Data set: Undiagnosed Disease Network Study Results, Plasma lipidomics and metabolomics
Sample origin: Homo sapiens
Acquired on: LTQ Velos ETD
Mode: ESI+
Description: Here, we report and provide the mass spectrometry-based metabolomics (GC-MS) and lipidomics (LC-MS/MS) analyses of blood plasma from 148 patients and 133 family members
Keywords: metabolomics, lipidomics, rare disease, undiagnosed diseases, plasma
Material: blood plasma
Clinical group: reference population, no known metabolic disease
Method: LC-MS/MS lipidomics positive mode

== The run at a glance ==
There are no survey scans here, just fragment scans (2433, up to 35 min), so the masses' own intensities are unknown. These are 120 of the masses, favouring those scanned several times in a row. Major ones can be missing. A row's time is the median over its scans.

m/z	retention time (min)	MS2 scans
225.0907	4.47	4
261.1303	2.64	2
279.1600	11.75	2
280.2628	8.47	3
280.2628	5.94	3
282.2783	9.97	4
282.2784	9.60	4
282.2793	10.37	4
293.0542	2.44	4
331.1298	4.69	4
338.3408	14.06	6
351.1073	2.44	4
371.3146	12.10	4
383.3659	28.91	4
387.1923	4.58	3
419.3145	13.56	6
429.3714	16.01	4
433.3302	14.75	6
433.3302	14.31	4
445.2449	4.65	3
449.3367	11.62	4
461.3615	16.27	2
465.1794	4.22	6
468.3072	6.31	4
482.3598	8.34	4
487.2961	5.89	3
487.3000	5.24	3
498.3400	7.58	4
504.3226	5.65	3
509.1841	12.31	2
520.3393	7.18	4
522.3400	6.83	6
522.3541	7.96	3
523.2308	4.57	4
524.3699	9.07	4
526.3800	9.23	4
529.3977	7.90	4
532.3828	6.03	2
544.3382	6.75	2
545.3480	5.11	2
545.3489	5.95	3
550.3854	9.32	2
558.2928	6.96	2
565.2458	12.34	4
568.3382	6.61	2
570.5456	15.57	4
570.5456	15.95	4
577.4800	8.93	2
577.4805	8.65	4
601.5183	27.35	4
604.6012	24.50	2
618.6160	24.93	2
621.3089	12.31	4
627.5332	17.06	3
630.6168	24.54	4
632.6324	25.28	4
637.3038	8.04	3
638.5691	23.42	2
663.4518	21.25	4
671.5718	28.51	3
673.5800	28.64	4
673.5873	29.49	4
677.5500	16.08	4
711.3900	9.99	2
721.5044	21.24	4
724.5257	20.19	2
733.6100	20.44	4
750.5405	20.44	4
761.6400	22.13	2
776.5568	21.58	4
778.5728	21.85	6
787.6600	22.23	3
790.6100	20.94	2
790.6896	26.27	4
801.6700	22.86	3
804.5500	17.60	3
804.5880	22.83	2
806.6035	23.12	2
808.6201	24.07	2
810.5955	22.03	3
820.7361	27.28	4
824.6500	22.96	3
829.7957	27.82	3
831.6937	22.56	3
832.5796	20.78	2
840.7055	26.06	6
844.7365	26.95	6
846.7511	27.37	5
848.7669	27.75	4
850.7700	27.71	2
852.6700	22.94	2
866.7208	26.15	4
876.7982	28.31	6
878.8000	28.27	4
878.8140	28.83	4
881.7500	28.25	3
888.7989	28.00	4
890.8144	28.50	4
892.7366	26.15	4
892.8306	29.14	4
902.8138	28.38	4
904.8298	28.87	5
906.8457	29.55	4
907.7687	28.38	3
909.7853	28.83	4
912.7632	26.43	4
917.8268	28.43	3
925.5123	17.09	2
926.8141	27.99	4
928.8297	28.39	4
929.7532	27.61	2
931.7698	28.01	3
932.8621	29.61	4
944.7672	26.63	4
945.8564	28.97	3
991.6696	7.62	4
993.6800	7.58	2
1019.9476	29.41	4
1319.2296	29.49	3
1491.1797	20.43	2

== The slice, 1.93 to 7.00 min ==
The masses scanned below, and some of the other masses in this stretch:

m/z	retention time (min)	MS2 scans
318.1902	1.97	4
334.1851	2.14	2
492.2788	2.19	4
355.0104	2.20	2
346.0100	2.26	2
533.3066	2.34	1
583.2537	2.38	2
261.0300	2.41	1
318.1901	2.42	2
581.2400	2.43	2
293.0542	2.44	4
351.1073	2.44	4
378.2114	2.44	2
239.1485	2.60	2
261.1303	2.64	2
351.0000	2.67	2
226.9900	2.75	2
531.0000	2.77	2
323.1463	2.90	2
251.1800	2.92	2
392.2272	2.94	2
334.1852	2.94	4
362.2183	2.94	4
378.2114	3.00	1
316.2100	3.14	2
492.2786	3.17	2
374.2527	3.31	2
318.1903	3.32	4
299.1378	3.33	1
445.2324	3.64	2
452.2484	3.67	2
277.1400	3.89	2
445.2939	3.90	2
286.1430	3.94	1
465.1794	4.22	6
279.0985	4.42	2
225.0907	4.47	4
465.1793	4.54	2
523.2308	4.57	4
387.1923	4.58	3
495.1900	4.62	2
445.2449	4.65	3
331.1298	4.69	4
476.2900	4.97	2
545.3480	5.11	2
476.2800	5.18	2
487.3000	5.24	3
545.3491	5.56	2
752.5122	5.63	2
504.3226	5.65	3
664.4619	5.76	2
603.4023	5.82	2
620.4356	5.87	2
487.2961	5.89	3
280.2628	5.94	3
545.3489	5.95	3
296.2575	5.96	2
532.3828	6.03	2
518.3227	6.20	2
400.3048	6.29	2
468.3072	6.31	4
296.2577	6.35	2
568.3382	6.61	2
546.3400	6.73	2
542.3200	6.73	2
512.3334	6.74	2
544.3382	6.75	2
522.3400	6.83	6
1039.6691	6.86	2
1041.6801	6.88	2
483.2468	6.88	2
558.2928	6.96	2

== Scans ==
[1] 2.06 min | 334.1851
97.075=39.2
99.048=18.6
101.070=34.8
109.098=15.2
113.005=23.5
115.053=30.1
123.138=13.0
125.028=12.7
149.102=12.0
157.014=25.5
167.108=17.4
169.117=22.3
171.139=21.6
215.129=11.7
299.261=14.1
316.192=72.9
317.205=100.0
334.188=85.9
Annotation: Low-mass fragments fit 101.070 C4H9N2O+, 97.075 C5H9N2+.

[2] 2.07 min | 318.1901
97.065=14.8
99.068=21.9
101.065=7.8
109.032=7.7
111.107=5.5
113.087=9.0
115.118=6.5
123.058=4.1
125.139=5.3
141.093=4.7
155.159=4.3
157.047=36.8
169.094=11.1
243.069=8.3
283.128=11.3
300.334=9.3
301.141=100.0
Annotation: Composition C15H28NO6+; not identified further. This scan alone may not settle the call. Much of the strong signal is not assigned to this ion.

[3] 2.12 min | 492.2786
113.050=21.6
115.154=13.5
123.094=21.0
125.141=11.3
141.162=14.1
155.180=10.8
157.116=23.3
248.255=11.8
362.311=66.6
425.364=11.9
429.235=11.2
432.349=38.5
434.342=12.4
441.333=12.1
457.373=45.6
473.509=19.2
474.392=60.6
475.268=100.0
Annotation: Tentative composition C23H42NO10+. This scan alone may not settle the call. Much of the strong signal is not assigned to this ion.

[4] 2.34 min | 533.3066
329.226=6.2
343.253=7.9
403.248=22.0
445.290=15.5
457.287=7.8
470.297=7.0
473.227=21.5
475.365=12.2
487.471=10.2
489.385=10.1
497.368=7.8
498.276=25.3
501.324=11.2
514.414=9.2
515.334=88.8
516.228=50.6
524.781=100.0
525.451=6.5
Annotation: Tentative composition C28H46NaO8+. This scan alone may not settle the call.

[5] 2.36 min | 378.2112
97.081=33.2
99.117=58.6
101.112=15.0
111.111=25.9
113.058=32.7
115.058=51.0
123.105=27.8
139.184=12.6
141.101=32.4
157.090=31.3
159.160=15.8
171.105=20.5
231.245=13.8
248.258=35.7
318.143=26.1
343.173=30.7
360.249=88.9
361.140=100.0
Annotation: Low-mass fragments fit 159.160 C7H19N4+, 99.117 C7H15+.

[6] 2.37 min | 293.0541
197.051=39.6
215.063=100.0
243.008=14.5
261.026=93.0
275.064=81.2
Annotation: Likely inorganic or metal-containing ion. This scan alone may not settle the call.

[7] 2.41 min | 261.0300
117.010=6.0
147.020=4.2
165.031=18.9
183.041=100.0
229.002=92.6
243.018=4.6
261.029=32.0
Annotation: Likely metal adduct ion.

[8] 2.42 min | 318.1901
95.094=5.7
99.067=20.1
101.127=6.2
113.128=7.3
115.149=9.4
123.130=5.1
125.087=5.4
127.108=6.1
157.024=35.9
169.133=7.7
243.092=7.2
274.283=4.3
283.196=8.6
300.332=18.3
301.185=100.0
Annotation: Composition C15H28NO6+; not identified further. This scan alone may not settle the call. Much of the strong signal is not assigned to this ion.

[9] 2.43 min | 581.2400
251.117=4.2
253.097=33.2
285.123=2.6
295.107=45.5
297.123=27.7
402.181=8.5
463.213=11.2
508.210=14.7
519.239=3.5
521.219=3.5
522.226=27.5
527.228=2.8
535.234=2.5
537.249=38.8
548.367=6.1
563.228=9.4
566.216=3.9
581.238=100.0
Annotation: C33H33N4O6+; most likely C33H32N4O6 as [M+H]+. No structure assigned.
Annotated peaks: 251.117: C16H15N2O+; 253.097: C15H13N2O2+; 285.123: C16H17N2O3+; 295.107: C17H15N2O3+; 297.123: C17H17N2O3+; 402.181: C24H24N3O3+ (loss of C9H9NO3); 463.213: C29H27N4O2+ (loss of C4H6O4); 508.210: C32H30NO5+ (loss of CH3N3O); 519.239: C32H31N4O3+ (loss of CH2O3); 527.228: C30H31N4O5+ (loss of C3H2O); 535.234: C32H31N4O4+ (loss of CH2O2); 537.249: C32H33N4O4+ (loss of CO2); 563.228: C33H31N4O5+ (loss of H2O); 581.238: C33H33N4O6+ (precursor)

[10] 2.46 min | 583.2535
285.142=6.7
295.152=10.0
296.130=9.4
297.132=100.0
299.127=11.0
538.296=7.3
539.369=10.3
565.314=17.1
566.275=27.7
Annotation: Tentative composition C33H35N4O6+. This scan alone may not settle the call.
Annotated peaks: 295.152: C14H21N3O4+•; 297.132: C15H21O6+; 299.127: C18H19O4+

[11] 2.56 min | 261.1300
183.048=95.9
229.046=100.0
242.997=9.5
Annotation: Tentative composition C10H22NaO6+. This ion alone may not settle the call. Much of the strong signal is not assigned to this ion.

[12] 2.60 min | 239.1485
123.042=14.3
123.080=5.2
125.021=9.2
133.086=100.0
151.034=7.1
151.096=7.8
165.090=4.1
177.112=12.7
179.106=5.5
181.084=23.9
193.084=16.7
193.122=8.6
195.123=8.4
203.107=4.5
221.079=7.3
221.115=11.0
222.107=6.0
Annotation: [M+H]+ of C10H22O6; a weak lead is pentaethylene glycol, OCCOCCOCCOCCOCCO or something close to it. This scan alone may not settle the call.
Structure candidates for C10H22O6 [M+H]+, most likely first: pentaethylene glycol, OCCOCCOCCOCCOCCO 0.27; something else 0.73
Annotated peaks: 123.080: C8H11O+; 133.086: C6H13O3+ (loss of C4H10O3); 151.096: C6H15O4+ (loss of C4H8O2); 177.112: C8H17O4+ (loss of C2H6O2); 195.123: C8H19O5+ (loss of C2H4O)

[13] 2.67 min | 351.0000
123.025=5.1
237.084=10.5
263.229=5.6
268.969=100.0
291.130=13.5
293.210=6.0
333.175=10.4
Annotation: Likely salt cluster ion: C8H12O8Na5+. This scan alone may not settle the call.

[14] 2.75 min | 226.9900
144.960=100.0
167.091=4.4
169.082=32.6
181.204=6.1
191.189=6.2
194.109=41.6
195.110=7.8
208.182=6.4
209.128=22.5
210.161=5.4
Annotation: Likely inorganic or metal-containing ion. This scan alone may not settle the call.

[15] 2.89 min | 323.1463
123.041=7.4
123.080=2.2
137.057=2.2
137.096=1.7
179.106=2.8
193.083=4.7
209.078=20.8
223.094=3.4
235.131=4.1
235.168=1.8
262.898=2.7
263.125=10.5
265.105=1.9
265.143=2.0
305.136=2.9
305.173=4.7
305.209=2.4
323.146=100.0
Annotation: C15H24NaO6+; most likely C15H24O6 as [M+Na]+. No structure assigned.
Annotated peaks: 123.041: C5H8NaO2+; 123.080: C8H11O+; 137.057: C6H10NaO2+ (loss of C9H14O4); 137.096: C9H13O+ (loss of C6H11NaO5); 179.106: C11H15O2+ (loss of C4H9NaO4); 193.083: C9H14NaO3+ (loss of C6H10O3); 209.078: C9H14NaO4+ (loss of C6H10O2); 223.094: C10H16NaO4+ (loss of C5H8O2); 235.131: C12H20NaO3+ (loss of C3H4O3); 263.125: C13H20NaO4+ (loss of C2H4O2); 265.105: C12H18NaO5+ (loss of C3H6O); 265.143: C15H21O4+; 305.136: C15H22NaO5+ (loss of H2O); 323.146: C15H24NaO6+ (precursor)

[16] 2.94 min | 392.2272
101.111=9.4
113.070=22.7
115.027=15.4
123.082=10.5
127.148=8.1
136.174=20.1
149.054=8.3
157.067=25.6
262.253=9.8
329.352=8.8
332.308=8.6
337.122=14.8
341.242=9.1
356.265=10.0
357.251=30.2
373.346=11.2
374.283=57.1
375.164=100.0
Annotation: Low-mass fragments fit 127.148 C9H19+, 113.070 C5H9N2O+.

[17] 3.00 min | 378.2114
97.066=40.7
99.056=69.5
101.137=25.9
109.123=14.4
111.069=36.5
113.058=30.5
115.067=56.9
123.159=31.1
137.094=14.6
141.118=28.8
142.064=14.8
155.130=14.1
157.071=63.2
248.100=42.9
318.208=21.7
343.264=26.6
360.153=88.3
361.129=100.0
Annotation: Tentative composition C17H32NO8+. This scan alone may not settle the call. Much of the strong signal is not assigned to this ion.

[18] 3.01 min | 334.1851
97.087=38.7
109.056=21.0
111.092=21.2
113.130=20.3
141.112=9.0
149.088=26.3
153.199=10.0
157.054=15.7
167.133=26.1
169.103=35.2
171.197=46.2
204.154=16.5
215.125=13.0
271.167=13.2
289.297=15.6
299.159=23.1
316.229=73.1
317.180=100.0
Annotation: Composition C15H28NO7+; not identified further. This scan alone may not settle the call.

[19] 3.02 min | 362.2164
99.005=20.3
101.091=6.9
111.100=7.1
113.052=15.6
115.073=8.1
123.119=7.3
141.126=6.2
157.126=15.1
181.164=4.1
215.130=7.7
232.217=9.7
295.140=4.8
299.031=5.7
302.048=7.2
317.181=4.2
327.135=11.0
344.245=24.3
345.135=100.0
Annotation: Composition C17H32NO7+; not identified further. This scan alone may not settle the call. Much of the strong signal is not assigned to this ion.

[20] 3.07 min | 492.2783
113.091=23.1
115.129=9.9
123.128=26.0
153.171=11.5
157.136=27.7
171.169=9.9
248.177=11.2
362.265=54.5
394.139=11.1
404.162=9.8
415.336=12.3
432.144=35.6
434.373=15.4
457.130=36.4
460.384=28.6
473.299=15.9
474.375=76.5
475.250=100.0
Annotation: Composition C23H42NO10+; not identified further. This scan alone may not settle the call.

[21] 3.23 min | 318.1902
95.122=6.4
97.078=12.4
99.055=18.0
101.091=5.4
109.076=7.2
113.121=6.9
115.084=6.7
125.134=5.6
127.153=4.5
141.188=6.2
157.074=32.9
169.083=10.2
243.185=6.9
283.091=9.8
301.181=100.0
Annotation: Composition C15H28NO6+; not identified further. This scan alone may not settle the call. Much of the strong signal is not assigned to this ion.

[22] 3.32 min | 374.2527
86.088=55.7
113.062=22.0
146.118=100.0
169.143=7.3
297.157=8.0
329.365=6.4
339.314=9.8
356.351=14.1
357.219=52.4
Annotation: Tentative composition C19H36NO6+.

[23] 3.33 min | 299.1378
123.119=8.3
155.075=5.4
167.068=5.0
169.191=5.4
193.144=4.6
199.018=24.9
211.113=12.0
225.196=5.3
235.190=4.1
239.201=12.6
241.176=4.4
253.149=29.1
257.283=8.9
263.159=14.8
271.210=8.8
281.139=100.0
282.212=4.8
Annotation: Tentative composition C17H19N2O3+. This scan alone may not settle the call.

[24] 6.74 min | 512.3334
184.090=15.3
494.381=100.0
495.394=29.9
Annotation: Composition C24H51NO8P+; not identified further. This scan alone may not settle the call. Much of the strong signal is not assigned to this ion.

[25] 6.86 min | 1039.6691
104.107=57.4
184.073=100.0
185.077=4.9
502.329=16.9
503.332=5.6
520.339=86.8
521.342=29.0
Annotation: Tentative composition C52H101N2O14P2+.
Annotated peaks: 104.107: C5H14NO+; 184.073: C5H15NO4P+; 502.329: C26H49NO6P+

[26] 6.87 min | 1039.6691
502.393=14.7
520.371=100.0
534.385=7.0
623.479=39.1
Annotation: Tentative composition C52H101N2O14P2+. This scan alone may not settle the call. Much of the strong signal is not assigned to this ion.

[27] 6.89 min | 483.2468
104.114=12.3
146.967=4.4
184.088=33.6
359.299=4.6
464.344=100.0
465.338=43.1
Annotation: Tentative composition C23H41NaO7P+. This ion alone may not settle the call. Much of the strong signal is not assigned to this ion.

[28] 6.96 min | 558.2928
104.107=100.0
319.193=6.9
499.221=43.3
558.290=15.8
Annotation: Tentative composition C26H50KNO7P+. This ion alone may not settle the call.
Annotated peaks: 104.107: C5H14NO+; 499.221: C23H41KO7P+ (loss of C3H9N); 558.290: C26H50KNO7P+ (precursor)

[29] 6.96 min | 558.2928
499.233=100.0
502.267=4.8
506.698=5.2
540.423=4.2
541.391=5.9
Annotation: Tentative composition C26H50KNO7P+. This ion alone may not settle the call. Much of the strong signal is not assigned to this ion.

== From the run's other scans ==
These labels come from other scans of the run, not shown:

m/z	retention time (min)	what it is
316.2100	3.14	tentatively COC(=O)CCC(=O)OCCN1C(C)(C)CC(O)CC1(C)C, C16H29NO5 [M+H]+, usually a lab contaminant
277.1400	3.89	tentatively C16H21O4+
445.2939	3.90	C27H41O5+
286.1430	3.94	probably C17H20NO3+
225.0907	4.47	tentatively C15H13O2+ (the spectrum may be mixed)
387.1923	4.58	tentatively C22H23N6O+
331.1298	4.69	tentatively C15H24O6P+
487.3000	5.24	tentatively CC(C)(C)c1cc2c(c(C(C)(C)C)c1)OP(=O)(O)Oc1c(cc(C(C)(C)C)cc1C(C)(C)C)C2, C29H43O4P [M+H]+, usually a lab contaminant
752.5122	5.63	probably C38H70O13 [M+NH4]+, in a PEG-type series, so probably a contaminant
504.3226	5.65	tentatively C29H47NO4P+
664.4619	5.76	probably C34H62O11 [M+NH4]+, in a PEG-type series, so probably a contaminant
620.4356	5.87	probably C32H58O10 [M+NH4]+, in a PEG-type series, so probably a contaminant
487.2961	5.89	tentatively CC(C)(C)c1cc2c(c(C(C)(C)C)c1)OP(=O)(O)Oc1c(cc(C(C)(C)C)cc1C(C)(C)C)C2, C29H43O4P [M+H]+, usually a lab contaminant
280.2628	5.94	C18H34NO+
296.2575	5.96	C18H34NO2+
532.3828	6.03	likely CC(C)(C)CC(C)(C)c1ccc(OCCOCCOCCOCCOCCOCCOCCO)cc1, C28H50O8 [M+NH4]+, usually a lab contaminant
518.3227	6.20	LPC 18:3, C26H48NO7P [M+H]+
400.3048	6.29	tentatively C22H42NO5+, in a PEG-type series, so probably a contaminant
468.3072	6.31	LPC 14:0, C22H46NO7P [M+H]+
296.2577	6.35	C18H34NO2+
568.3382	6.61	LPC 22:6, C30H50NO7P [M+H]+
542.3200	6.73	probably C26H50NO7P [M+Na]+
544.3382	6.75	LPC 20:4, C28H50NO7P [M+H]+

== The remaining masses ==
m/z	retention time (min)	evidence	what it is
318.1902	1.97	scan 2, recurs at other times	probably C15H28NO6+ (the spectrum may be mixed) (perhaps background, or a peak's tail)
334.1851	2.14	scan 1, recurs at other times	unlabelled (perhaps background, or a peak's tail)
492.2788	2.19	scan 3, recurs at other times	tentatively C23H42NO10+ (the spectrum may be mixed) (perhaps background, or a peak's tail)
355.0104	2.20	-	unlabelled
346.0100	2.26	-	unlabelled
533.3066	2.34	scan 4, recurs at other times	tentatively C28H46NaO8+ (perhaps background, or a peak's tail)
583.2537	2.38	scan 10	tentatively C33H35N4O6+
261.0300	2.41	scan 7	probably a metal adduct ion
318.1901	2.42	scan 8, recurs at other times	probably C15H28NO6+ (the spectrum may be mixed) (perhaps background, or a peak's tail)
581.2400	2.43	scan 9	probably C33H32N4O6 [M+H]+
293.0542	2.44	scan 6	probably an inorganic or metal-containing ion
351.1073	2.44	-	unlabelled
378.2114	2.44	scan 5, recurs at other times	unlabelled (perhaps background, or a peak's tail)
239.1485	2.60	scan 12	tentatively pentaethylene glycol or an isomer, C10H22O6 [M+H]+, usually a lab contaminant
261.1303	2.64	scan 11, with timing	probably [M+Na]+ of the molecule that gives 239.1485 (tentatively pentaethylene glycol or an isomer), usually a lab contaminant
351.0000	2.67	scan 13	probably a salt cluster ion
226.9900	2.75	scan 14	probably an inorganic or metal-containing ion
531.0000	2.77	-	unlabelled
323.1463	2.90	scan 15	probably C15H24O6 [M+Na]+
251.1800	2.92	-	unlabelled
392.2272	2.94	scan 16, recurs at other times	unlabelled (perhaps background, or a peak's tail)
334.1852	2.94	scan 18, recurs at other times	probably C15H28NO7+ (perhaps background, or a peak's tail)
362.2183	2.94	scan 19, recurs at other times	probably C17H32NO7+ (the spectrum may be mixed) (perhaps background, or a peak's tail)
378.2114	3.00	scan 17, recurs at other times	tentatively C17H32NO8+ (the spectrum may be mixed) (perhaps background, or a peak's tail)
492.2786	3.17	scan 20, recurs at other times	probably C23H42NO10+ (perhaps background, or a peak's tail)
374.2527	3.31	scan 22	tentatively C19H36NO6+
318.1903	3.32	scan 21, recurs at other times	probably C15H28NO6+ (the spectrum may be mixed) (perhaps background, or a peak's tail)
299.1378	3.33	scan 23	tentatively C17H19N2O3+
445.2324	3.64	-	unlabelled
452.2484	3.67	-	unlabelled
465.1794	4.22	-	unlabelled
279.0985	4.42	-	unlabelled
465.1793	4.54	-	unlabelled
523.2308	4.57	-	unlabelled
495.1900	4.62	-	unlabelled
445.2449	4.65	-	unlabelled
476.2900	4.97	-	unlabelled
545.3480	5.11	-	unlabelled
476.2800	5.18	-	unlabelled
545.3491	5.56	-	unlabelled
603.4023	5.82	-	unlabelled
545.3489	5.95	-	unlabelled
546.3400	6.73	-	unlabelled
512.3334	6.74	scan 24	probably C24H51NO8P+ (the spectrum may be mixed)
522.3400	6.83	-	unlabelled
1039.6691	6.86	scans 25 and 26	tentatively C52H101N2O14P2+
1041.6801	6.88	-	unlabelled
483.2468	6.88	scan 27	tentatively C23H41NaO7P+ (the spectrum may be mixed)
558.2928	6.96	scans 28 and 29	tentatively C26H50KNO7P+

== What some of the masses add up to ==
- At 2.60 min, 2 masses probably come from one molecule, tentatively pentaethylene glycol or an isomer (C10H22O6), usually a lab contaminant: 239.1485 [M+H]+ and 261.1303 [M+Na]+.